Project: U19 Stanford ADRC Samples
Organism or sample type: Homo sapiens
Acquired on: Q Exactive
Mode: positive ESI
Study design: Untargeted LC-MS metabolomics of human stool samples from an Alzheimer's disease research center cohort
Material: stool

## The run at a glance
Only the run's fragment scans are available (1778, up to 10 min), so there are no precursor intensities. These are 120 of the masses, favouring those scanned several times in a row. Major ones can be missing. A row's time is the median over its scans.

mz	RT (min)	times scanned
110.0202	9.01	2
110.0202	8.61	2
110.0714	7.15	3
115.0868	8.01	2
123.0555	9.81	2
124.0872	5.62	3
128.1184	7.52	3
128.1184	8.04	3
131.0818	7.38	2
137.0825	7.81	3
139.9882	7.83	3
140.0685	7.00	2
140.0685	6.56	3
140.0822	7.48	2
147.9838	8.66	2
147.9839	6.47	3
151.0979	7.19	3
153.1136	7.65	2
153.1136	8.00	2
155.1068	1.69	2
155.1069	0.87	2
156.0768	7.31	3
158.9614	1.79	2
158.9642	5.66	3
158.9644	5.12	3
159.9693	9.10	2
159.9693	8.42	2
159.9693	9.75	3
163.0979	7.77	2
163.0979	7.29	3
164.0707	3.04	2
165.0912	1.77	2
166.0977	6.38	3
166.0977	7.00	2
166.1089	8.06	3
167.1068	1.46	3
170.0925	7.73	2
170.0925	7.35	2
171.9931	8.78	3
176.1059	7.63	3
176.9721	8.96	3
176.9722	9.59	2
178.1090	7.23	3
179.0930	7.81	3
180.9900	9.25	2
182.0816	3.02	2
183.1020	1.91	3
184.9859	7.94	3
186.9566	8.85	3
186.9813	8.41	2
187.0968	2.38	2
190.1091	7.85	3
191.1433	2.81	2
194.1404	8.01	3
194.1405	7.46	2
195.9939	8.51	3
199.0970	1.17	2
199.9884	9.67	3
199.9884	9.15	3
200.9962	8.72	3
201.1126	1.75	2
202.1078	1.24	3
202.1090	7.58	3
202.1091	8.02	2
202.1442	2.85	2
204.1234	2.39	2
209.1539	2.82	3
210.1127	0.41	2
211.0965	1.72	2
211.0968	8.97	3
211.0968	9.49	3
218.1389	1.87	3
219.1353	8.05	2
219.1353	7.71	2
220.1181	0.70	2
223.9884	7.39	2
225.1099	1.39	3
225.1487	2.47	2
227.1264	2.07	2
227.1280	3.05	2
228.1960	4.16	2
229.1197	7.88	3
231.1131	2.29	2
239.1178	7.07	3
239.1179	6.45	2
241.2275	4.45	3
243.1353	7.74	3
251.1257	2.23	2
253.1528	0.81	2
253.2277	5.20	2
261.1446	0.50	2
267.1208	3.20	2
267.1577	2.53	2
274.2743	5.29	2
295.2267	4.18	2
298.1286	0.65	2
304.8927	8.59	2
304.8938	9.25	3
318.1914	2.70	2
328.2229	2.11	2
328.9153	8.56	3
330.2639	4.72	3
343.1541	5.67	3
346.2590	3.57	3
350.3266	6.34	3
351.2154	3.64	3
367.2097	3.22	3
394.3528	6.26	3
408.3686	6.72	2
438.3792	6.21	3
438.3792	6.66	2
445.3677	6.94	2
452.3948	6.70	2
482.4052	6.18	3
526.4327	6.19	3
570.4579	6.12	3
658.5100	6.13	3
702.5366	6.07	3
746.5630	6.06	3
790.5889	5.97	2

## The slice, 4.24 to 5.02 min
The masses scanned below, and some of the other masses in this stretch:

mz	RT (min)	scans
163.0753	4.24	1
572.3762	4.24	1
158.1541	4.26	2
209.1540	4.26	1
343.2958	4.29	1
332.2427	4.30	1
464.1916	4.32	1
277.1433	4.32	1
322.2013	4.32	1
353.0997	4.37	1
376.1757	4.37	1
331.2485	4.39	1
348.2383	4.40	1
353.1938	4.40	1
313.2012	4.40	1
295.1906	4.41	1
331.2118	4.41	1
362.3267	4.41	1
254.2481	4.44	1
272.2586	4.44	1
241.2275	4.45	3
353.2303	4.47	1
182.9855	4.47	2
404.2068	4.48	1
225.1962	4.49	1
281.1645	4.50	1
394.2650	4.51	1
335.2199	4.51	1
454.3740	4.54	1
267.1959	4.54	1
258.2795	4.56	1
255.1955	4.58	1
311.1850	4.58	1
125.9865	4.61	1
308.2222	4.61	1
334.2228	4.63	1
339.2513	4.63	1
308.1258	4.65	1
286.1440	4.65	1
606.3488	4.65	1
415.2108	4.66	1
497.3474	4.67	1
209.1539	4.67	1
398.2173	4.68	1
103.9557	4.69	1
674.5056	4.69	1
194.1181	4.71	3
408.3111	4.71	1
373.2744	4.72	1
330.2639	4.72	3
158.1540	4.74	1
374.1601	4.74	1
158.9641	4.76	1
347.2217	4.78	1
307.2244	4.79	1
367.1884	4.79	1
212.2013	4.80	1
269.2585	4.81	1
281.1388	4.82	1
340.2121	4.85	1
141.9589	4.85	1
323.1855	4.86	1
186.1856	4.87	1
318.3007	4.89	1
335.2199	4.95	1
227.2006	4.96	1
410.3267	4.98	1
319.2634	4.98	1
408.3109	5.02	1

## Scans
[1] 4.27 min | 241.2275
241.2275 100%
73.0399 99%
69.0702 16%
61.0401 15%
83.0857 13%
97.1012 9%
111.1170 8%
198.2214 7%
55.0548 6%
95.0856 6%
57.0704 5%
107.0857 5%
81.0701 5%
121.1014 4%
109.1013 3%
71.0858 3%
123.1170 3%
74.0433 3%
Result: C14H29N2O+; most likely C14H28N2O as [M+H]+. No structure assigned. (p = 0.87).
Structure candidates for C14H28N2O [M+H]+, most likely first: 4-undecylimidazolidin-2-one, CCCCCCCCCCCC1CNC(=O)N1 8%; 5,5-dipentyl-1,3-diazinan-2-one, CCCCCC1(CCCCC)CNC(=O)NC1 7%; 4,5,6-tri(propan-2-yl)-1,3-diazepan-2-one, CC(C)C1CNC(=O)NC(C(C)C)C1C(C)C 4%; CCCCCC1(CCCCC)CCNC(=O)N1 (in silico) 3%; something else 78%
Fragment ions: 55.0548 = C4H7+; 57.0704 = C4H9+; 69.0702 = C5H9+; 73.0399 = C2H5N2O+; 81.0701 = C6H9+; 83.0857 = C6H11+; 95.0856 = C7H11+; 97.1012 = C7H13+; 107.0857 = C8H11+; 111.1170 = C8H15+; 198.2214 = C13H28N+; 241.2275 = C14H29N2O+ precursor

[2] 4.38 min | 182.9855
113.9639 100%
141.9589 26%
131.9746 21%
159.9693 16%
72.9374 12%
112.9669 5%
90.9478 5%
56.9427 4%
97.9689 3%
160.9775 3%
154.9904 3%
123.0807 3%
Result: Likely inorganic or metal-containing ion. (p = 0.80)

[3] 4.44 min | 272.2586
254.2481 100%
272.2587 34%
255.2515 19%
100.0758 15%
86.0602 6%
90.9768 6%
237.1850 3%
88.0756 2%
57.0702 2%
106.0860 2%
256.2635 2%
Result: C16H34NO2+; most likely C16H33NO2 as [M+H]+. No structure assigned. (p = 0.80).
Structure candidates for C16H33NO2 [M+H]+, most likely first: CCCCCCCCCCCCN1CCOC(O)C1 (in silico) 11%; something else 89%
Fragment ions: 86.0602 = C4H8NO+; 100.0758 = C5H10NO+; 254.2481 = C16H32NO+; 272.2587 = C16H34NO2+ precursor

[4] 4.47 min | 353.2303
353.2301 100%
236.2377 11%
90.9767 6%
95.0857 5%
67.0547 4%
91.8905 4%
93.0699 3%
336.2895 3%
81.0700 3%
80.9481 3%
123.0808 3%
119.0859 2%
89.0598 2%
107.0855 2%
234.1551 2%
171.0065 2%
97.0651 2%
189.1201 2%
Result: Ion formula probably C18H34NaO5+. This scan alone may not settle the call.

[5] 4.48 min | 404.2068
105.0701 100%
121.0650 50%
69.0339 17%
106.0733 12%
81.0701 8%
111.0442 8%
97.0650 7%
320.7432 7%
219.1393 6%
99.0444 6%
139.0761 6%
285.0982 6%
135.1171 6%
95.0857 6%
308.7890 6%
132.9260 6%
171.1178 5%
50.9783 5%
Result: C22H30NO6+; most likely C22H26O6 as [M+NH4]+. No structure assigned. (p = 0.91).
Structure candidates for C22H26O6 [M+NH4]+, most likely first: Cc1ccc(C2OC3COC(c4ccc(C)cc4)OC3C(C(O)CO)O2)cc1 47%; Cc1ccc(C2OCC(C(O)C(O)C3COC(c4ccc(C)cc4)O3)O2)cc1 9%; Cc1ccccc1C1OC2COC(c3ccccc3C)OC2C(C(O)CO)O1 4%; Cc1ccc(C2OCC(C3OC(c4ccc(C)cc4)OC3C(O)CO)O2)cc1 3%; something else 37%
Fragment ions: 69.0339 = C4H5O+; 81.0701 = C6H9+; 95.0857 = C7H11+; 97.0650 = C6H9O+; 99.0444 = C5H7O2+; 105.0701 = C8H9+; 111.0442 = C6H7O2+; 121.0650 = C8H9O+; 135.1171 = C10H15+; 139.0761 = C8H11O2+; 171.1178 = C13H15+

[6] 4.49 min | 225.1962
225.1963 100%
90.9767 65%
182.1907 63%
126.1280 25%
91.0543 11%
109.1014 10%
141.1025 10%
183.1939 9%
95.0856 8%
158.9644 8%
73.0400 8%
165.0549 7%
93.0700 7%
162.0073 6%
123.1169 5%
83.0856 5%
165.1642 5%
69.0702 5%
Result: Ion formula probably C13H25N2O+. This spectrum alone may not be enough to confirm it. (p = 0.80).
Fragment ions: 69.0702 = C5H9+; 73.0400 = C2H5N2O+; 83.0856 = C6H11+; 91.0543 = C7H7+; 93.0700 = C7H9+; 95.0856 = C7H11+; 109.1014 = C8H13+; 123.1169 = C9H15+; 126.1280 = C8H16N+; 141.1025 = C7H13N2O+; 165.1642 = C12H21+; 182.1907 = C12H24N+; 225.1963 = C13H25N2O+ precursor

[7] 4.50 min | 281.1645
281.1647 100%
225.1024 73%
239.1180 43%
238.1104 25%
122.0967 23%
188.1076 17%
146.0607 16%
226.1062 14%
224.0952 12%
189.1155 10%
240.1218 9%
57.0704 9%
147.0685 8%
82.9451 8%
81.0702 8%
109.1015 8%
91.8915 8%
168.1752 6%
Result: Ion formula probably C18H21N2O+. (p = 0.73).
Fragment ions: 57.0704 = C4H9+; 81.0702 = C6H9+; 109.1015 = C8H13+; 122.0967 = C8H12N+; 146.0607 = C9H8NO+; 147.0685 = C9H9NO+•; 188.1076 = C12H14NO+; 189.1155 = C12H15NO+•; 224.0952 = C14H12N2O+•; 225.1024 = C14H13N2O+; 238.1104 = C15H14N2O+•; 239.1180 = C15H15N2O+; 281.1647 = C18H21N2O+ precursor

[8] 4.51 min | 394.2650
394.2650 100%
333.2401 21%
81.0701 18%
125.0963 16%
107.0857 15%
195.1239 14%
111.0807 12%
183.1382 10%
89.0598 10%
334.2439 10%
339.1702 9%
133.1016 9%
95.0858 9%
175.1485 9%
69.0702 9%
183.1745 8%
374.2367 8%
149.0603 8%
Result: Ion formula probably C21H38NaO5+. The selected precursor is its M+1 isotope peak. (p = 0.69)

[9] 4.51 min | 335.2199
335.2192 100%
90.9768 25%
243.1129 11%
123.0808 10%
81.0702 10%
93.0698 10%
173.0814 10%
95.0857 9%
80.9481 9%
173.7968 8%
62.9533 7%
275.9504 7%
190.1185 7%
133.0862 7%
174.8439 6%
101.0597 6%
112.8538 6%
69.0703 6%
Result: Ion formula probably C18H32NaO4+. This scan alone may not settle the call.

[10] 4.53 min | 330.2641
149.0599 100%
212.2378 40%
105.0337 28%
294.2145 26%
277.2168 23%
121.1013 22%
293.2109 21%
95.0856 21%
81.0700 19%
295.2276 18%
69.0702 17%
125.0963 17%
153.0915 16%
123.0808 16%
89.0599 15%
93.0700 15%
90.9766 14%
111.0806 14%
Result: Ion formula probably C18H36NO4+. (p = 0.84).
Fragment ions: 69.0702 = C5H9+; 81.0700 = C6H9+; 93.0700 = C7H9+; 95.0856 = C7H11+; 105.0337 = C7H5O+; 111.0806 = C7H11O+; 121.1013 = C9H13+; 123.0808 = C8H11O+; 125.0963 = C8H13O+; 149.0599 = C9H9O2+; 153.0915 = C9H13O2+; 212.2378 = C14H30N+; 277.2168 = C18H29O2+; 295.2276 = C18H31O3+

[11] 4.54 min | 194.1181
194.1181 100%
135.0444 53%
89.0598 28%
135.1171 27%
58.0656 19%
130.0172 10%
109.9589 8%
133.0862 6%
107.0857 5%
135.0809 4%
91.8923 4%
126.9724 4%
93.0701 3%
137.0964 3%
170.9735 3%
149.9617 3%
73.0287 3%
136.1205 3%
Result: Ion formula probably C11H16NO2+. (p = 0.80).
Fragment ions: 58.0656 = C3H8N+; 73.0287 = C3H5O2+; 93.0701 = C7H9+; 107.0857 = C8H11+; 135.0444 = C8H7O2+; 135.0809 = C9H11O+; 135.1171 = C10H15+; 137.0964 = C9H13O+; 194.1181 = C11H16NO2+ precursor

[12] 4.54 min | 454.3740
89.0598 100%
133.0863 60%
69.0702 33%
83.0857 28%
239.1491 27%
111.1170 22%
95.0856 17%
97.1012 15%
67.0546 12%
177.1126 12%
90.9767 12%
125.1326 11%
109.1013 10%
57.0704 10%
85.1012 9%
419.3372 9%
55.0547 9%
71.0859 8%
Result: C23H52NO7+; most likely C23H48O7 as [M+NH4]+. No structure assigned. (p = 0.75).
Structure candidates for C23H48O7 [M+NH4]+, most likely first: CCCCCCCCCCCOCCOCCOCCOCCOCCOCCO 38%; CCCCCCCCCCCCOCC(O)COCCOCCOCCOCCO 4%; something else 58%
Fragment ions: 55.0547 = C4H7+; 57.0704 = C4H9+; 67.0546 = C5H7+; 69.0702 = C5H9+; 71.0859 = C5H11+; 83.0857 = C6H11+; 85.1012 = C6H13+; 89.0598 = C4H9O2+; 95.0856 = C7H11+; 97.1012 = C7H13+; 109.1013 = C8H13+; 111.1170 = C8H15+; 125.1326 = C9H17+; 133.0863 = C6H13O3+; 177.1126 = C8H17O4+; 239.1491 = C10H23O6+; 419.3372 = C23H47O6+

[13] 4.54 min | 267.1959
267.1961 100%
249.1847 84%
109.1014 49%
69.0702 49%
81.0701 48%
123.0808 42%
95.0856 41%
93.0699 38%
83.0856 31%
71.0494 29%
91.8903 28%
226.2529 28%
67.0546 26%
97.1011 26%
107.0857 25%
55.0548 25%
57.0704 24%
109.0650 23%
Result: Composition C16H27O3+; not identified further. (p = 0.98).
Fragment ions: 55.0548 = C4H7+; 57.0704 = C4H9+; 67.0546 = C5H7+; 69.0702 = C5H9+; 71.0494 = C4H7O+; 81.0701 = C6H9+; 83.0856 = C6H11+; 93.0699 = C7H9+; 95.0856 = C7H11+; 97.1011 = C7H13+; 107.0857 = C8H11+; 109.0650 = C7H9O+; 109.1014 = C8H13+; 123.0808 = C8H11O+; 249.1847 = C16H25O2+; 267.1961 = C16H27O3+ precursor

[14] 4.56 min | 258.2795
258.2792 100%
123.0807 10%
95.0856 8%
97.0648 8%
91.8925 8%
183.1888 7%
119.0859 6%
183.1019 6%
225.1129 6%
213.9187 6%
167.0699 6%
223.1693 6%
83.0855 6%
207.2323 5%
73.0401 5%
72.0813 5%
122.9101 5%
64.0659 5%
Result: Ion formula probably C16H36NO+.

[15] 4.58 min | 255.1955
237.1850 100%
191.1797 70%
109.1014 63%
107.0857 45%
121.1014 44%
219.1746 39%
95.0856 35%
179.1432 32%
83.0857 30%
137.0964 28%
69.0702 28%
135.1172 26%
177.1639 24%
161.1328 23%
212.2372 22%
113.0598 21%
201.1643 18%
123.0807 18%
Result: C15H27O3+; most likely C15H26O3 as [M+H]+. No structure assigned. (p = 0.86).
Fragment ions: 69.0702 = C5H9+; 83.0857 = C6H11+; 95.0856 = C7H11+; 107.0857 = C8H11+; 109.1014 = C8H13+; 113.0598 = C6H9O2+; 121.1014 = C9H13+; 123.0807 = C8H11O+; 135.1172 = C10H15+; 137.0964 = C9H13O+; 161.1328 = C12H17+; 177.1639 = C13H21+; 179.1432 = C12H19O+; 191.1797 = C14H23+; 201.1643 = C15H21+; 219.1746 = C15H23O+; 237.1850 = C15H25O2+

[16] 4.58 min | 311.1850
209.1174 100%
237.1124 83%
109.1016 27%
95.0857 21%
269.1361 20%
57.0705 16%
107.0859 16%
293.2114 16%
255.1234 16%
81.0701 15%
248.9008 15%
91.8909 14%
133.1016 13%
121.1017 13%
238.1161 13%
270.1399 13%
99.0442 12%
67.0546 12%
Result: C17H27O5+; most likely C17H26O5 as [M+H]+. No structure assigned. This scan alone may not settle the call. (p = 0.82).
Fragment ions: 57.0705 = C4H9+; 67.0546 = C5H7+; 81.0701 = C6H9+; 95.0857 = C7H11+; 99.0442 = C5H7O2+; 107.0859 = C8H11+; 109.1016 = C8H13+; 121.1017 = C9H13+; 133.1016 = C10H13+; 209.1174 = C12H17O3+; 237.1124 = C13H17O4+; 255.1234 = C13H19O5+

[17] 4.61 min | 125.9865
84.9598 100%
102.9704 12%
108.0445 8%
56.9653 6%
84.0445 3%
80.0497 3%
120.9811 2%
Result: Reads as calcium adduct ion (CaC3H4NO2+). (p = 0.65)

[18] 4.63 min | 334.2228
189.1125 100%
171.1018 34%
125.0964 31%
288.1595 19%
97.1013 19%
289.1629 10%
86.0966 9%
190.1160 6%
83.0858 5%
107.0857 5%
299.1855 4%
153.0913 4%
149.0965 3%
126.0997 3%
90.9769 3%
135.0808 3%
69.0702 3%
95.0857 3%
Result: [M+NH4]+ of C16H28O6; a weak lead is 9-(hexanoyloxymethoxy)-9-oxononanoic acid, CCCCCC(=O)OCOC(=O)CCCCCCCC(=O)O or something close to it. (p = 0.50).
Structure candidates for C16H28O6 [M+NH4]+, most likely first: 9-(hexanoyloxymethoxy)-9-oxononanoic acid, CCCCCC(=O)OCOC(=O)CCCCCCCC(=O)O 29%; something else 71%
Fragment ions: 83.0858 = C6H11+; 97.1013 = C7H13+; 107.0857 = C8H11+; 125.0964 = C8H13O+; 171.1018 = C9H15O3+; 189.1125 = C9H17O4+; 299.1855 = C16H27O5+

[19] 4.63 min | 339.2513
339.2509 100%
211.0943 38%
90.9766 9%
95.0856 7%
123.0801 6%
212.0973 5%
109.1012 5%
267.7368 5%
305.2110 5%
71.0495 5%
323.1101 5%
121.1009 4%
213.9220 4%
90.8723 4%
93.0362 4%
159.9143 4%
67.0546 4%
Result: Ion formula probably C18H36NaO4+. This scan alone may not settle the call. (p = 0.78).
Structure candidates for C18H36O4 [M+Na]+, most likely first: 9,10-Dihydroxystearic acid, CCCCCCCCC(O)C(O)CCCCCCCC(=O)O 31%; something else 69%
Fragment ions: 67.0546 = C5H7+; 71.0495 = C4H7O+; 95.0856 = C7H11+; 109.1012 = C8H13+; 121.1009 = C9H13+; 123.0801 = C8H11O+; 211.0943 = C9H16NaO4+; 339.2509 = C18H36NaO4+ precursor

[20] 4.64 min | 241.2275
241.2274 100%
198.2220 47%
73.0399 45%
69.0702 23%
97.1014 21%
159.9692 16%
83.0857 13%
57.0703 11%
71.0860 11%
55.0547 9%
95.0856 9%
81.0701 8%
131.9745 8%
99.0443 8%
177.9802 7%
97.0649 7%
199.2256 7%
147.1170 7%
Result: C14H29N2O+; most likely C14H28N2O as [M+H]+. No structure assigned. (p = 0.86).
Structure candidates for C14H28N2O [M+H]+, most likely first: 5,5-dipentyl-1,3-diazinan-2-one, CCCCCC1(CCCCC)CNC(=O)NC1 8%; 4-undecylimidazolidin-2-one, CCCCCCCCCCCC1CNC(=O)N1 8%; something else 84%
Fragment ions: 55.0547 = C4H7+; 57.0703 = C4H9+; 69.0702 = C5H9+; 71.0860 = C5H11+; 73.0399 = C2H5N2O+; 81.0701 = C6H9+; 83.0857 = C6H11+; 95.0856 = C7H11+; 97.0649 = C6H9O+; 97.1014 = C7H13+; 198.2220 = C13H28N+; 241.2274 = C14H29N2O+ precursor

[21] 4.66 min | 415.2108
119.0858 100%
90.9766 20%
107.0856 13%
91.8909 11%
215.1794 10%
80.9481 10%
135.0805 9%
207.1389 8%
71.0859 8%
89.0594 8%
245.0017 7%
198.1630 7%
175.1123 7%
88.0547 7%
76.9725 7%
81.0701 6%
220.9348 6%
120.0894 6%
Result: By mass alone: 135.0805 C9H11O+, 119.0858 C9H11+, 107.0856 C8H11+, 89.0594 C4H9O2+, 81.0701 C6H9+, 71.0859 C5H11+. Formula candidates: C24H31O6+ 0.13. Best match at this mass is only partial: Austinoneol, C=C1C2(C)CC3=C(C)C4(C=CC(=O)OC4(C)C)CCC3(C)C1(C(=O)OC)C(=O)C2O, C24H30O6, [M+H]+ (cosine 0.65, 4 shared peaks).

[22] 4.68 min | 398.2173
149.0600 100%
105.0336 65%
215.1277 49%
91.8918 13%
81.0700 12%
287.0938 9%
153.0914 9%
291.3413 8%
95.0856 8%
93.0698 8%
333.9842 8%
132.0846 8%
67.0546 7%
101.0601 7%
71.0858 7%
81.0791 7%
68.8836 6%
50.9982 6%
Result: C20H32NO7+; most likely C20H28O7 as [M+NH4]+. No structure assigned. (p = 0.93). Likely class: Benzene and substituted derivatives.
Structure candidates for C20H28O7 [M+NH4]+, most likely first: O=C(O)CCCCCCCC(=O)OCCOCCOC(=O)c1ccccc1 (in silico) 14%; something else 86%
Fragment ions: 67.0546 = C5H7+; 71.0858 = C5H11+; 81.0700 = C6H9+; 93.0698 = C7H9+; 95.0856 = C7H11+; 101.0601 = C5H9O2+; 105.0336 = C7H5O+; 149.0600 = C9H9O2+; 153.0914 = C9H13O2+; 215.1277 = C11H19O4+

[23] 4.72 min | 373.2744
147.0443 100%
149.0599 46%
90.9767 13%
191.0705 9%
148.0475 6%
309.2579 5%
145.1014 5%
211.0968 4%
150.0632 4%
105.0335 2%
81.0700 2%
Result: Composition C24H37O3+; not identified further. (p = 1.00). Likely class: Steroids and steroid derivatives.
Structure candidates, most likely first: CC(CCC(=O)O)C1CCC2C3CCC4CC=CCC4(C)C3CC(=O)C12C as [M+H]+ (in silico) 6%; 12-Ketolithocholic acid, CC(CCC(=O)O)C1CCC2C3CCC4CC(O)CCC4(C)C3CC(=O)C12C as [M+H-H2O]+ 4%; something else 90%
Fragment ions: 145.1014 = C11H13+; 147.0443 = C9H7O2+; 149.0599 = C9H9O2+; 191.0705 = C11H11O3+; 309.2579 = C23H33+

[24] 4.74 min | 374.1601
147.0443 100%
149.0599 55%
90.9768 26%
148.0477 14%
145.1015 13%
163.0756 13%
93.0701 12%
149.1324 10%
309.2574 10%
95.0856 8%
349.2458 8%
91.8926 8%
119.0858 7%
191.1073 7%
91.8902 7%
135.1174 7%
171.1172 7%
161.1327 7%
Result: Ion formula probably C20H24NO6+. (p = 0.84).
Fragment ions: 93.0701 = C7H9+; 95.0856 = C7H11+; 119.0858 = C9H11+; 135.1174 = C10H15+; 145.1015 = C11H13+; 147.0443 = C9H7O2+; 149.0599 = C9H9O2+; 149.1324 = C11H17+; 161.1327 = C12H17+; 163.0756 = C10H11O2+; 171.1172 = C13H15+; 191.1073 = C12H15O2+

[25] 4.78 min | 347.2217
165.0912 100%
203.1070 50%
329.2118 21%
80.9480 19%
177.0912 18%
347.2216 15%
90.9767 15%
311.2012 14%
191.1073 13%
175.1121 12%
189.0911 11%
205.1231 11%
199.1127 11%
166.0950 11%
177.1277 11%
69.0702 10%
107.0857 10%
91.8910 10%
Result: Composition C21H31O4+; not identified further. (p = 1.00).
Fragment ions: 69.0702 = C5H9+; 107.0857 = C8H11+; 165.0912 = C10H13O2+; 175.1121 = C12H15O+; 177.0912 = C11H13O2+; 177.1277 = C12H17O+; 189.0911 = C12H13O2+; 191.1073 = C12H15O2+; 199.1127 = C14H15O+; 203.1070 = C13H15O2+; 205.1231 = C13H17O2+; 311.2012 = C21H27O2+; 329.2118 = C21H29O3+; 347.2216 = C21H31O4+ precursor

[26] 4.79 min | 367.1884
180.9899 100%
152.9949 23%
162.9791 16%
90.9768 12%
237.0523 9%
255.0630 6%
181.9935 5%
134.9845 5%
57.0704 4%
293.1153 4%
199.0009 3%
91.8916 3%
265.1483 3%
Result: C16H32O7P+; most likely C16H31O7P as [M+H]+. No structure assigned. (p = 0.93). Likely class: Organic phosphonic acids and derivatives.
Structure candidates for C16H31O7P [M+H]+, most likely first: CCCCOC(=O)CC(C(=O)O)P(=O)(OCCCC)OCCCC (in silico) 7%; CCCCOC(=O)CC(C(=O)OCCCC)P(=O)(OCC)OCC (in silico) 5%; something else 88%
Fragment ions: 57.0704 = C4H9+; 134.9845 = C3H4O4P+; 152.9949 = C3H6O5P+; 162.9791 = C4H4O5P+; 180.9899 = C4H6O6P+; 237.0523 = C8H14O6P+; 255.0630 = C8H16O7P+

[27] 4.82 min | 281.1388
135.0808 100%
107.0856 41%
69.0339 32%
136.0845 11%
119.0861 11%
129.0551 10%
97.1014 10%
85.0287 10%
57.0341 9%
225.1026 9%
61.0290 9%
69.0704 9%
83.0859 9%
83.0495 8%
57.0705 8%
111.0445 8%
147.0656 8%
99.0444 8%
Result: Composition C15H21O5+; not identified further. (p = 1.00).
Structure candidates for C15H22O6 [M+H-H2O]+, most likely first: Cc1ccc(C2OC(CO)C(O)C(C(O)CO)O2)cc1C 27%; Cc1ccc(C2OCC(O)C(C(O)C(O)CO)O2)cc1C 9%; Cc1ccc(C2OCC(O)C(C(O)C(O)CO)O2)c(C)c1 7%; something else 57%
Fragment ions: 57.0341 = C3H5O+; 57.0705 = C4H9+; 61.0290 = C2H5O2+; 69.0339 = C4H5O+; 69.0704 = C5H9+; 83.0495 = C5H7O+; 83.0859 = C6H11+; 85.0287 = C4H5O2+; 97.1014 = C7H13+; 99.0444 = C5H7O2+; 107.0856 = C8H11+; 111.0445 = C6H7O2+; 119.0861 = C9H11+; 129.0551 = C6H9O3+; 135.0808 = C9H11O+; 147.0656 = C6H11O4+

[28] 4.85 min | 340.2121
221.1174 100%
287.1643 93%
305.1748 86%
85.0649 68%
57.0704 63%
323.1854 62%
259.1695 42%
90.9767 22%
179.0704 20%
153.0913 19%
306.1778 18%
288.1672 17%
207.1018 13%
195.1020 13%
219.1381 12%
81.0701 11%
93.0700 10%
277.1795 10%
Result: C18H30NO5+; most likely C18H26O5 as [M+NH4]+. No structure assigned. (p = 0.97).
Fragment ions: 57.0704 = C4H9+; 81.0701 = C6H9+; 85.0649 = C5H9O+; 93.0700 = C7H9+; 153.0913 = C9H13O2+; 179.0704 = C10H11O3+; 195.1020 = C11H15O3+; 207.1018 = C12H15O3+; 219.1381 = C14H19O2+; 221.1174 = C13H17O3+; 259.1695 = C17H23O2+; 277.1795 = C17H25O3+; 287.1643 = C18H23O3+; 305.1748 = C18H25O4+; 323.1854 = C18H27O5+

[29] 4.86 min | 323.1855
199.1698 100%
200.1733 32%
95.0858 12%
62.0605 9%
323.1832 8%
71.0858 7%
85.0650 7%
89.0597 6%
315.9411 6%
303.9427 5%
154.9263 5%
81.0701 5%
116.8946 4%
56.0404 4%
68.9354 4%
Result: Comes out with scan 28, and the two masses fit one molecule, C18H26O5, as [M+NH4]+ there and [M+H]+ here. That would make the ion C18H27O5+.
Fragment ions: 71.0858 = C5H11+; 81.0701 = C6H9+; 85.0650 = C5H9O+; 95.0858 = C7H11+; 199.1698 = C12H23O2+; 323.1832 = C18H27O5+ precursor

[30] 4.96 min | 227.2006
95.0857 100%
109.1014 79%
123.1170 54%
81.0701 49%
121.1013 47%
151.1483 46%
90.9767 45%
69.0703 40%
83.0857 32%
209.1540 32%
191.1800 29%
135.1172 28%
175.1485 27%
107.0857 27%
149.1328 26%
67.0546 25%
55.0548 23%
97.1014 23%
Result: C14H27O2+; most likely C14H26O2 as [M+H]+. No structure assigned. (p = 0.92).
Fragment ions: 55.0548 = C4H7+; 67.0546 = C5H7+; 69.0703 = C5H9+; 81.0701 = C6H9+; 83.0857 = C6H11+; 95.0857 = C7H11+; 97.1014 = C7H13+; 107.0857 = C8H11+; 109.1014 = C8H13+; 121.1013 = C9H13+; 123.1170 = C9H15+; 149.1328 = C11H17+; 151.1483 = C11H19+; 175.1485 = C13H19+; 191.1800 = C14H23+

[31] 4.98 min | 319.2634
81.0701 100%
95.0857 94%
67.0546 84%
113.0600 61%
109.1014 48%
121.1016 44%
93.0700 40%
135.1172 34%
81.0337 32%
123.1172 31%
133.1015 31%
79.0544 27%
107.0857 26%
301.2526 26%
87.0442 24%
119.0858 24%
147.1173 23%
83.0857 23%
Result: Composition C21H35O2+; not identified further. (p = 1.00).
Fragment ions: 67.0546 = C5H7+; 79.0544 = C6H7+; 81.0337 = C5H5O+; 81.0701 = C6H9+; 83.0857 = C6H11+; 87.0442 = C4H7O2+; 93.0700 = C7H9+; 95.0857 = C7H11+; 107.0857 = C8H11+; 109.1014 = C8H13+; 113.0600 = C6H9O2+; 119.0858 = C9H11+; 121.1016 = C9H13+; 123.1172 = C9H15+; 133.1015 = C10H13+; 135.1172 = C10H15+; 147.1173 = C11H15+; 301.2526 = C21H33O+

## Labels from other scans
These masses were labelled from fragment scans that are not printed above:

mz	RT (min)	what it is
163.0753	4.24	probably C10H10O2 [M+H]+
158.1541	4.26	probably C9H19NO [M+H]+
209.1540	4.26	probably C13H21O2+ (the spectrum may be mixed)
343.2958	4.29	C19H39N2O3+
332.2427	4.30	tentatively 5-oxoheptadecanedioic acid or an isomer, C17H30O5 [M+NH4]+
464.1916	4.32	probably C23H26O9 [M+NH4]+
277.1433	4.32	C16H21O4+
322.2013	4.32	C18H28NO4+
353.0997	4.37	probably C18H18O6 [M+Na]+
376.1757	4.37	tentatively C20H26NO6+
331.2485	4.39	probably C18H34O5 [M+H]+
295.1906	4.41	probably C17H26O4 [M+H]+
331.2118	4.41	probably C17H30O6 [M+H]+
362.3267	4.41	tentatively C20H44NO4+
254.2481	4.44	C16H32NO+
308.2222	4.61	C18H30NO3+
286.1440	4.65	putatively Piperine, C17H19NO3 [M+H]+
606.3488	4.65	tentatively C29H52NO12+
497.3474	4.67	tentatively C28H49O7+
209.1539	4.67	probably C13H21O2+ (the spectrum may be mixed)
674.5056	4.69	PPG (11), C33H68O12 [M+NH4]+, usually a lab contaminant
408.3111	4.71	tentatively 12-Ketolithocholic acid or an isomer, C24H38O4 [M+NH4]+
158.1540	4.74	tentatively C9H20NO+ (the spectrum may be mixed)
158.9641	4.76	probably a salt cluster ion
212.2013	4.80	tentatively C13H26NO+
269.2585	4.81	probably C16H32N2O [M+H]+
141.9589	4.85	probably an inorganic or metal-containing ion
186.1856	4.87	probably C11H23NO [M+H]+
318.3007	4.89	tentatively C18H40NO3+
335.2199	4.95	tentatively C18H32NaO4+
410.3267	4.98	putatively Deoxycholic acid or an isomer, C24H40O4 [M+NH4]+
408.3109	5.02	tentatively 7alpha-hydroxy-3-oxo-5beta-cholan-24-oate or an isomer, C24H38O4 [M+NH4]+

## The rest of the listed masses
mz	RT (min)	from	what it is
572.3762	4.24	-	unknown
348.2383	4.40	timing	probably [M+NH4]+ of the molecule that gives 331.2118 (C17H30O6)
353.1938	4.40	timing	probably [M+Na]+ of the molecule that gives 331.2118 (C17H30O6)
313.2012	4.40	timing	probably [M+H-H2O]+ of the molecule that gives 331.2118 (C17H30O6)
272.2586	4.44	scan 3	probably C16H33NO2 [M+H]+
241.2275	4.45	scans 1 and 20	probably C14H28N2O [M+H]+
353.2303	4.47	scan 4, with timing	probably [M+Na]+ of the molecule that gives 331.2485 (C18H34O5)
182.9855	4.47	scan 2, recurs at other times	probably an inorganic or metal-containing ion (perhaps background, or a peak's tail)
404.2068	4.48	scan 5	probably C22H26O6 [M+NH4]+
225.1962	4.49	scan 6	tentatively C13H25N2O+
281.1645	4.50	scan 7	tentatively C18H21N2O+
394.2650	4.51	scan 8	perhaps an isotope peak of C21H38NaO5+
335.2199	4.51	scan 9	tentatively C18H32NaO4+
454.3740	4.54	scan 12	probably C23H48O7 [M+NH4]+
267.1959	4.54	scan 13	C16H27O3+
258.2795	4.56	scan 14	tentatively C16H36NO+
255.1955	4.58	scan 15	probably C15H26O3 [M+H]+
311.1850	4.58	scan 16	probably C17H26O5 [M+H]+
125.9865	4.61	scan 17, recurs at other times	probably a calcium adduct ion (perhaps background, or a peak's tail)
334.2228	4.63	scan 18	tentatively 9-(hexanoyloxymethoxy)-9-oxononanoic acid or an isomer, C16H28O6 [M+NH4]+
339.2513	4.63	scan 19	tentatively C18H36NaO4+
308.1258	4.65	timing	probably [M+Na]+ of the molecule that gives 286.1440 (putatively Piperine)
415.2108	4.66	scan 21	unknown
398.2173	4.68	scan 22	probably C20H28O7 [M+NH4]+
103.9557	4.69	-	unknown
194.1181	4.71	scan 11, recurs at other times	tentatively C11H16NO2+ (perhaps background, or a peak's tail)
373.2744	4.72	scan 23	C24H37O3+
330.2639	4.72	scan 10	tentatively C18H36NO4+
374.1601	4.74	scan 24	tentatively C20H24NO6+
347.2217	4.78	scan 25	C21H31O4+
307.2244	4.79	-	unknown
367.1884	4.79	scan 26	probably C16H31O7P [M+H]+
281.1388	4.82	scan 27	C15H21O5+
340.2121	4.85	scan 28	probably C18H26O5 [M+NH4]+
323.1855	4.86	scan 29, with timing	probably [M+H]+ of the molecule that gives 340.2121 (C18H26O5)
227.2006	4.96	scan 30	probably C14H26O2 [M+H]+
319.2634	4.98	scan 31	C21H35O2+

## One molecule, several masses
- At 4.39 min, 2 masses probably come from one molecule, C18H34O5: 331.2485 [M+H]+ and 353.2303 [M+Na]+.
- At 4.41 min, 4 masses probably come from one molecule, C17H30O6: 331.2118 [M+H]+, 353.1938 [M+Na]+, 348.2383 [M+NH4]+ and 313.2012 [M+H-H2O]+.
- At 4.65 min, 2 masses probably come from one molecule, putatively Piperine (C17H19NO3): 286.1440 [M+H]+ and 308.1258 [M+Na]+.
- At 4.85 min, 2 masses probably come from one molecule, C18H26O5: 340.2121 [M+NH4]+ and 323.1855 [M+H]+.